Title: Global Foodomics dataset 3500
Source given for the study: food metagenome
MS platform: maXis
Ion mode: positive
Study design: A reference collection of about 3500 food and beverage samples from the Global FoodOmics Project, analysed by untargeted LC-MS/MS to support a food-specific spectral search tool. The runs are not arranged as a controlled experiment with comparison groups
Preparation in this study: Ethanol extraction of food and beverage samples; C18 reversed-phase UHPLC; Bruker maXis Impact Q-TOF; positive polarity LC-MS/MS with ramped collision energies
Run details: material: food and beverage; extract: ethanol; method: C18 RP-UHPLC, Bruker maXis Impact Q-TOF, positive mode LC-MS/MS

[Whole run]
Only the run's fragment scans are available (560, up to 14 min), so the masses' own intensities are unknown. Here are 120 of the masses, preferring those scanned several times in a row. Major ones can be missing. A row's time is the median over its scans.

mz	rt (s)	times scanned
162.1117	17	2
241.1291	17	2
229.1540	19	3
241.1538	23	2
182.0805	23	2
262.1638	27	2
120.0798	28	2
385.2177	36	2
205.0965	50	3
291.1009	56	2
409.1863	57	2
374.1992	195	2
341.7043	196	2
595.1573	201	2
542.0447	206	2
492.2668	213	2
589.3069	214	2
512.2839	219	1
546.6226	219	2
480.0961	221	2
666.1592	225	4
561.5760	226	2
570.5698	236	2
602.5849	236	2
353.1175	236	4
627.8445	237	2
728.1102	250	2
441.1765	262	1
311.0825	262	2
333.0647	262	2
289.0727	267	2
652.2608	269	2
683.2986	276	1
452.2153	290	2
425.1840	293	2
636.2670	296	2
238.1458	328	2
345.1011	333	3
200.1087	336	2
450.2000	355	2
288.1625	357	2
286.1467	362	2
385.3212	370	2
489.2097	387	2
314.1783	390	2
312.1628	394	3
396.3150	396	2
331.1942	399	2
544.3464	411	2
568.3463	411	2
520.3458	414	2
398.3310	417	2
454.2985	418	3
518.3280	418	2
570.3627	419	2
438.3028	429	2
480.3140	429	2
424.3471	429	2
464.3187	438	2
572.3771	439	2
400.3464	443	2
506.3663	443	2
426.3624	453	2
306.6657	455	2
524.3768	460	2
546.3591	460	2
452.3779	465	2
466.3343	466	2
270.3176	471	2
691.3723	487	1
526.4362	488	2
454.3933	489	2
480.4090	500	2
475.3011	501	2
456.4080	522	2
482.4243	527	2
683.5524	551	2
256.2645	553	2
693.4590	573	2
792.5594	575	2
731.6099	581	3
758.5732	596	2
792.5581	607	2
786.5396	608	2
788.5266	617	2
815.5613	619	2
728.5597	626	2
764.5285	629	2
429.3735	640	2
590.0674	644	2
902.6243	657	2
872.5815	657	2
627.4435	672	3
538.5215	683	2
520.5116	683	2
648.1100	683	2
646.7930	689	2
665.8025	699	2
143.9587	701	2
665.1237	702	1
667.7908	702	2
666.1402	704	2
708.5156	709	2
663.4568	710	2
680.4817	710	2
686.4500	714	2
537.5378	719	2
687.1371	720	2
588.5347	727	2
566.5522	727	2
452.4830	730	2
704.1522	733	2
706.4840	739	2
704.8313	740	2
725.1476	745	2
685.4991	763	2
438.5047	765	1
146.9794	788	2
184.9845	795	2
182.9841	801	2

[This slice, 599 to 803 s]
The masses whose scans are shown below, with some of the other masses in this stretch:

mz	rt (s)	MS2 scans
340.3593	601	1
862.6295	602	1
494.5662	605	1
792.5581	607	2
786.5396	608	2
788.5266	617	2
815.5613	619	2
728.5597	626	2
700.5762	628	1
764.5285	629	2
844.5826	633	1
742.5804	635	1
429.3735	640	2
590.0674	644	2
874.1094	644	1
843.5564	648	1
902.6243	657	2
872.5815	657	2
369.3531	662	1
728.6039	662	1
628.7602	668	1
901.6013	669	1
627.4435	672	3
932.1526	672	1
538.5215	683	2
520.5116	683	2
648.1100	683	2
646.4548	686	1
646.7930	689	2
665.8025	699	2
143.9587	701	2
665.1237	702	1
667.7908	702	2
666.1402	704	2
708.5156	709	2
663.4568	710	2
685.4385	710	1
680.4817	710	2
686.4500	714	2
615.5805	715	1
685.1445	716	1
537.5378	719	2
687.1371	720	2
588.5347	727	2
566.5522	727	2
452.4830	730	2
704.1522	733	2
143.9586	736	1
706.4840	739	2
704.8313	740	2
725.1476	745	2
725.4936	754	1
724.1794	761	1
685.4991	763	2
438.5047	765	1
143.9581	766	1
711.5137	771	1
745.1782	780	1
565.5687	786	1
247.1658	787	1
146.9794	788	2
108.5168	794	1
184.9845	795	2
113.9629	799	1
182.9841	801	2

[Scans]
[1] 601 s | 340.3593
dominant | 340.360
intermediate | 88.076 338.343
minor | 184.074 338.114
Best ion formula, uncertain: C22H46NO+. This scan alone may not settle the call.

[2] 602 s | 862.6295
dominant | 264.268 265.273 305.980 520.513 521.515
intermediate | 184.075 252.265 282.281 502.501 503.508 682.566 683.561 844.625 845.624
A weak lead: Hex2Cer 34:1;O2, C46H87NO13, [M+H]+. Estimated probability 0.61.
Annotated peaks:
  683.561 C44H75O5+
  682.566 C40H76NO7+
  520.513 C34H66NO2+
  502.501 C34H64NO+
  282.281 C18H36NO+
  264.268 C18H34N+
  184.075 C12H10NO+

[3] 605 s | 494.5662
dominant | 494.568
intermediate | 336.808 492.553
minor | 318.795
Best ion formula, uncertain: C34H72N+.

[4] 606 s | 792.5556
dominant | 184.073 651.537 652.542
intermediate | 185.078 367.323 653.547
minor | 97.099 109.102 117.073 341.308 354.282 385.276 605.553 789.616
Best ion formula, uncertain: C45H79NO8P+. This scan alone may not settle the call. Estimated probability 0.80.
Annotated peaks:
  652.542 C39H75NO4P+
  651.537 C43H71O4+
  605.553 C39H73O4+
  385.276 C25H37O3+

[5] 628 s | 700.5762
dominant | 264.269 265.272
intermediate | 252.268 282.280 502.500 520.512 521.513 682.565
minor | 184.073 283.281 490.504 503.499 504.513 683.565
A weak lead: HexCer 34:1;O2, C40H77NO8, [M+H]+. Estimated probability 0.62.
Annotated peaks:
  682.565 C40H76NO7+ (loss of H2O)
  520.512 C34H66NO2+
  502.500 C34H64NO+
  282.280 C18H36NO+
  264.269 C18H34N+
  252.268 C17H34N+

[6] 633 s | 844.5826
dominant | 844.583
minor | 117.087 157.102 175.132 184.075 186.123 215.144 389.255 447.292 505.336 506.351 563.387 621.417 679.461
Best ion formula, uncertain: C47H84NNaO8P+. This ion alone may not settle the call. Estimated probability 0.62.
Annotated peaks:
  844.583 C47H84NNaO8P+ (precursor)
  215.144 C15H19O+
  186.123 C11H17NNa+
  175.132 C9H19O3+
  157.102 C12H13+

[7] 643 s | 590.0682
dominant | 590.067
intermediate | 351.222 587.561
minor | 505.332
Reads as inorganic or metal-containing ion. This scan alone may not settle the call. Estimated probability 0.78.

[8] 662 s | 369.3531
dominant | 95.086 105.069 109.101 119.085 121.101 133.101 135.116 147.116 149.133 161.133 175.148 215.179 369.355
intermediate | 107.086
Likely formula C27H48O2 ([M+H-2H2O]+, ion C27H45+). Estimated probability 0.75. Class: Steroids and steroid derivatives. This scan alone may not settle the call.
Annotated peaks:
  369.355 C27H45+ (precursor)
  215.179 C16H23+
  175.148 C13H19+
  161.133 C12H17+
  149.133 C11H17+
  147.116 C11H15+
  135.116 C10H15+
  133.101 C10H13+
  121.101 C9H13+
  119.085 C9H11+
  109.101 C8H13+
  107.086 C8H11+
  105.069 C8H9+
  95.086 C7H11+
Ranked candidates for C27H48O2 [M+H-2H2O]+:
  5-beta-cholestan-3-beta,6-beta-diol, CC(C)CCCC(C)C1CCC2C3CC(O)C4CC(O)CCC4(C)C3CCC12C 0.10
  CC(C)CCCC(C)C1CCC2C3CCC4CC(O)CC(O)C4(C)C3CCC12C 0.05
  5beta-cholestane-3alpha,7alpha-diol, CC(C)CCCC(C)C1CCC2C3C(O)CC4CC(O)CCC4(C)C3CCC12C 0.04
  5alpha-Hydroxycholesterol, CC(C)CCCC(C)C1CCC2C3CCC4(O)CC(O)CCC4(C)C3CCC12C 0.04
  other 0.77

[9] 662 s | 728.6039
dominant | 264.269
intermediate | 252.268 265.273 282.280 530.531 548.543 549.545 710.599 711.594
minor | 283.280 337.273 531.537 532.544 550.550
A weak lead: HexCer 36:1;O2, C42H81NO8, [M+H]+. Estimated probability 0.62.
Annotated peaks:
  710.599 C42H80NO7+ (loss of H2O)
  548.543 C36H70NO2+
  530.531 C36H68NO+
  282.280 C18H36NO+
  264.269 C18H34N+
  252.268 C17H34N+

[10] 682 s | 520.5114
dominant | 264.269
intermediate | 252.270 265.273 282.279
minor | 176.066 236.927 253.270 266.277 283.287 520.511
Likely the lipid Cer 34:1;O2 (C34H67NO3, [M+H-H2O]+). Estimated probability 0.72.
Annotated peaks:
  520.511 C34H66NO2+ (precursor)
  282.279 C18H36NO+
  264.269 C18H34N+
  252.270 C17H34N+

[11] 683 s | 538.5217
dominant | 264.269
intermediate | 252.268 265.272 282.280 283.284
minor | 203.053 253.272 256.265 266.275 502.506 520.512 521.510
Comes out with scan 10, and the two masses fit one molecule, C34H67NO3, as [M+H-H2O]+ there and [M+H]+ here. Likely the lipid Cer 34:1;O2 (C34H67NO3, [M+H]+). Estimated probability 0.79.
Annotated peaks:
  282.280 C18H36NO+
  264.269 C18H34N+
  252.268 C17H34N+

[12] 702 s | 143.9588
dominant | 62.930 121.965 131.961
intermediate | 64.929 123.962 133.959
Reads as inorganic or metal-containing ion. Estimated probability 0.80.

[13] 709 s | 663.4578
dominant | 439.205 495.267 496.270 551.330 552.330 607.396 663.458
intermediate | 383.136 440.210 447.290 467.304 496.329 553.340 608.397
[M+H]+ of C42H63O4P, probably Tris(2,4-di-tert-butylphenyl)phosphate, CC(C)(C)c1ccc(OP(=O)(Oc2ccc(C(C)(C)C)cc2C(C)(C)C)Oc2ccc(C(C)(C)C)cc2C(C)(C)C)c(C(C)(C)C)c1. Estimated probability 0.83.
Annotated peaks:
  663.458 C42H64O4P+ (precursor)
  607.396 C38H56O4P+ (loss of C4H8)
  553.340 C34H50O4P+
  551.330 C34H48O4P+
  495.267 C30H40O4P+
  439.205 C26H32O4P+
  383.136 C22H24O4P+
Ranked candidates for C42H63O4P [M+H]+:
  Tris(2,4-di-tert-butylphenyl)phosphate, CC(C)(C)c1ccc(OP(=O)(Oc2ccc(C(C)(C)C)cc2C(C)(C)C)Oc2ccc(C(C)(C)C)cc2C(C)(C)C)c(C(C)(C)C)c1 0.83
  other 0.17

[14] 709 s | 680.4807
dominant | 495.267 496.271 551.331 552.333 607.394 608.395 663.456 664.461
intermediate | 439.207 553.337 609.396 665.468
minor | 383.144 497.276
Appears at about the same time as scan 13, and together they fit one molecule, C42H63O4P, as [M+H]+ there and [M+NH4]+ here. [M+NH4]+ of C42H63O4P, probably Tris(2,4-di-tert-butylphenyl)phosphate, CC(C)(C)c1ccc(OP(=O)(Oc2ccc(C(C)(C)C)cc2C(C)(C)C)Oc2ccc(C(C)(C)C)cc2C(C)(C)C)c(C(C)(C)C)c1. Estimated probability 0.80. Class: Organic phosphoric acids and derivatives.
Annotated peaks:
  663.456 C42H64O4P+ (loss of NH3)
  607.394 C38H56O4P+ (loss of C4H11N)
  551.331 C34H48O4P+
  495.267 C30H40O4P+
  439.207 C26H32O4P+
  383.144 C22H24O4P+
Ranked candidates for C42H63O4P [M+NH4]+:
  Tris(2,4-di-tert-butylphenyl)phosphate, CC(C)(C)c1ccc(OP(=O)(Oc2ccc(C(C)(C)C)cc2C(C)(C)C)Oc2ccc(C(C)(C)C)cc2C(C)(C)C)c(C(C)(C)C)c1 0.80
  other 0.20

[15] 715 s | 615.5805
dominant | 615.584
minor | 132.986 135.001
Best ion formula, uncertain: C38H76N2NaO2+. This scan alone may not settle the call.

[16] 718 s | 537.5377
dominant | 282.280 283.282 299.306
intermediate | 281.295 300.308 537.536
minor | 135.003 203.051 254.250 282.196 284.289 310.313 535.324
Tentatively N-[2-(hexadecanoylamino)ethyl]hexadecanamide, CCCCCCCCCCCCCCCC(=O)NCCNC(=O)CCCCCCCCCCCCCCC or a related isomer (C34H68N2O2, [M+H]+). Estimated probability 0.68. Class: Fatty Acyls.
Annotated peaks:
  537.536 C34H69N2O2+ (precursor)
  299.306 C18H39N2O+
  282.280 C18H36NO+
  281.295 C18H37N2+

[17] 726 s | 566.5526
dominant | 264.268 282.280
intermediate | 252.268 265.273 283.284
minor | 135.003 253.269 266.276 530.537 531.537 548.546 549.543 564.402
A weak lead: Cer 36:1;O2, C36H71NO3, [M+H]+. Estimated probability 0.67.
Annotated peaks:
  282.280 C18H36NO+
  264.268 C18H34N+
  252.268 C17H34N+

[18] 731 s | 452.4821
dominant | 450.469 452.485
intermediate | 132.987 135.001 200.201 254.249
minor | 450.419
Composition C30H62NO+; not identified further. This scan alone may not settle the call.

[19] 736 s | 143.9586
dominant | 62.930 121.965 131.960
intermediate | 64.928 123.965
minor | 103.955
Reads as inorganic or metal-containing ion. Estimated probability 0.80.

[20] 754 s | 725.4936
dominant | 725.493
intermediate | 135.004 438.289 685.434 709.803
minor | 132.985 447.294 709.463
Best ion formula, uncertain: C39H73NaO8P+. The selected precursor is its M+2 isotope peak.

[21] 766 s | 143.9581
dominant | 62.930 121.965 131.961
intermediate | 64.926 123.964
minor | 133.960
Reads as inorganic or metal-containing ion. Estimated probability 0.80.

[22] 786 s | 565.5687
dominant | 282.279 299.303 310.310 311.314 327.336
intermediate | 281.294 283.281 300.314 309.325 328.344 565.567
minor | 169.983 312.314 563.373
Tentatively N-[2-(hexadecanoylamino)ethyl]octadecanamide, CCCCCCCCCCCCCCCCCC(=O)NCCNC(=O)CCCCCCCCCCCCCCC or a related isomer (C36H72N2O2, [M+H]+). Estimated probability 0.55.
Annotated peaks:
  565.567 C36H73N2O2+ (precursor)
  327.336 C20H43N2O+
  310.310 C20H40NO+
  309.325 C20H41N2+
  299.303 C18H39N2O+
  282.279 C18H36NO+
  281.294 C18H37N2+

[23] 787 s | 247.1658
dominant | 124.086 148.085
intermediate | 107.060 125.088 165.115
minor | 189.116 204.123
Best ion formula, uncertain: C12H19N6+. Estimated probability 0.74.
Annotated peaks:
  204.123 C10H14N5+ (loss of C2H5N)
  124.086 C6H10N3+
  107.060 C6H7N2+

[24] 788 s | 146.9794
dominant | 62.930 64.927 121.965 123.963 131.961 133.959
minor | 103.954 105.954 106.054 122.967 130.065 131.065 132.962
Reads as inorganic or metal-containing ion. Estimated probability 0.80.

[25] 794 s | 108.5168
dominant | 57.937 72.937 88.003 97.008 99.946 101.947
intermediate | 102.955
Reads as inorganic or metal-containing ion. This scan alone may not settle the call. Estimated probability 0.70.

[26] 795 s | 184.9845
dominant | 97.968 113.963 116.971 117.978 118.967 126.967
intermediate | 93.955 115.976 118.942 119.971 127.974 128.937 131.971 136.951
Reads as inorganic or metal-containing ion. Estimated probability 0.80.

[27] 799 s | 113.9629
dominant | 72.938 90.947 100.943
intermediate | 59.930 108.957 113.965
Reads as inorganic or metal-containing ion. Estimated probability 0.80.

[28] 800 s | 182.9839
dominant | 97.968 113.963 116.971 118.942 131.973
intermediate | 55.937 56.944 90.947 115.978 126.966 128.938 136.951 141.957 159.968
Reads as inorganic or metal-containing ion. Estimated probability 0.80.

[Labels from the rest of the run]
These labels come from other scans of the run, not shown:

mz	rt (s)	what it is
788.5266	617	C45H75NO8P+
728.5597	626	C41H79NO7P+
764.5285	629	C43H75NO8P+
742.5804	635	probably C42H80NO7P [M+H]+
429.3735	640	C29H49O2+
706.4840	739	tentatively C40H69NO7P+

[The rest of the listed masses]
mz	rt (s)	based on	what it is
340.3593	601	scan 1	tentatively C22H46NO+
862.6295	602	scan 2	tentatively Hex2Cer 34:1;O2, C46H87NO13 [M+H]+
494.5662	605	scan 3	tentatively C34H72N+
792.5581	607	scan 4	tentatively C45H79NO8P+
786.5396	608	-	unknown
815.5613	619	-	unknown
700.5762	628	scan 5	tentatively HexCer 34:1;O2, C40H77NO8 [M+H]+
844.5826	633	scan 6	tentatively C47H84NNaO8P+
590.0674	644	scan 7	probably an inorganic or metal-containing ion
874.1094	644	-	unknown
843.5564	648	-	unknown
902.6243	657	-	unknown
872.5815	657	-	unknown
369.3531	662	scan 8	probably C27H48O2 [M+H-2H2O]+
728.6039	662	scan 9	tentatively HexCer 36:1;O2, C42H81NO8 [M+H]+
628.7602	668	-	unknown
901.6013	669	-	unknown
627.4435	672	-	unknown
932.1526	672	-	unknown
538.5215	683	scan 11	likely Cer 34:1;O2, C34H67NO3 [M+H]+
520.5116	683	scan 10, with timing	probably [M+H-H2O]+ of the molecule that gives 538.5215 (likely Cer 34:1;O2)
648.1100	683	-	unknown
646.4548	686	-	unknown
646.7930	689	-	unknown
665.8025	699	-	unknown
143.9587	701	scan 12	probably an inorganic or metal-containing ion
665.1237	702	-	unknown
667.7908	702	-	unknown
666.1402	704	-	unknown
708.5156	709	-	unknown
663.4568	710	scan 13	likely Tris(2,4-di-tert-butylphenyl)phosphate, C42H63O4P [M+H]+, usually a lab contaminant
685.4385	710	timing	probably [M+Na]+ of the molecule that gives 663.4568 (likely Tris(2,4-di-tert-butylphenyl)phosphate), usually a lab contaminant
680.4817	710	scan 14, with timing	probably [M+NH4]+ of the molecule that gives 663.4568 (likely Tris(2,4-di-tert-butylphenyl)phosphate), usually a lab contaminant
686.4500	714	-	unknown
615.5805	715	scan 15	tentatively C38H76N2NaO2+
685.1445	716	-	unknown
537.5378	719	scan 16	tentatively N-[2-(hexadecanoylamino)ethyl]hexadecanamide or an isomer, C34H68N2O2 [M+H]+, usually a lab contaminant
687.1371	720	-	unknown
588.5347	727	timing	probably [M+Na]+ of the molecule that gives 566.5522 (tentatively Cer 36:1;O2)
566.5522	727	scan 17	tentatively Cer 36:1;O2, C36H71NO3 [M+H]+
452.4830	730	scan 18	probably C30H62NO+
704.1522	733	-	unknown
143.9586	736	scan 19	probably an inorganic or metal-containing ion
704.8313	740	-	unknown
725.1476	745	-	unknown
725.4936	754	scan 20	perhaps an isotope peak of C39H73NaO8P+
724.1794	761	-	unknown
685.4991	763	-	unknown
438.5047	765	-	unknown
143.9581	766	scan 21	probably an inorganic or metal-containing ion
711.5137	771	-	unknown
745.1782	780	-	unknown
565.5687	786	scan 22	tentatively N-[2-(hexadecanoylamino)ethyl]octadecanamide or an isomer, C36H72N2O2 [M+H]+, usually a lab contaminant
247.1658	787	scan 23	tentatively C12H19N6+
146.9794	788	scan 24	probably an inorganic or metal-containing ion
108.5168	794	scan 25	probably an inorganic or metal-containing ion
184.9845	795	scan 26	probably an inorganic or metal-containing ion
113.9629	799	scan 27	probably an inorganic or metal-containing ion
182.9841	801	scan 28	probably an inorganic or metal-containing ion

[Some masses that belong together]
- At 683 s, 2 masses probably come from one molecule, likely Cer 34:1;O2 (C34H67NO3): 538.5215 [M+H]+ and 520.5116 [M+H-H2O]+.
- At 710 s, 3 masses probably come from one molecule, likely Tris(2,4-di-tert-butylphenyl)phosphate (C42H63O4P), usually a lab contaminant: 663.4568 [M+H]+, 685.4385 [M+Na]+ and 680.4817 [M+NH4]+.
- At 727 s, 2 masses probably come from one molecule, tentatively Cer 36:1;O2 (C36H71NO3): 566.5522 [M+H]+ and 588.5347 [M+Na]+.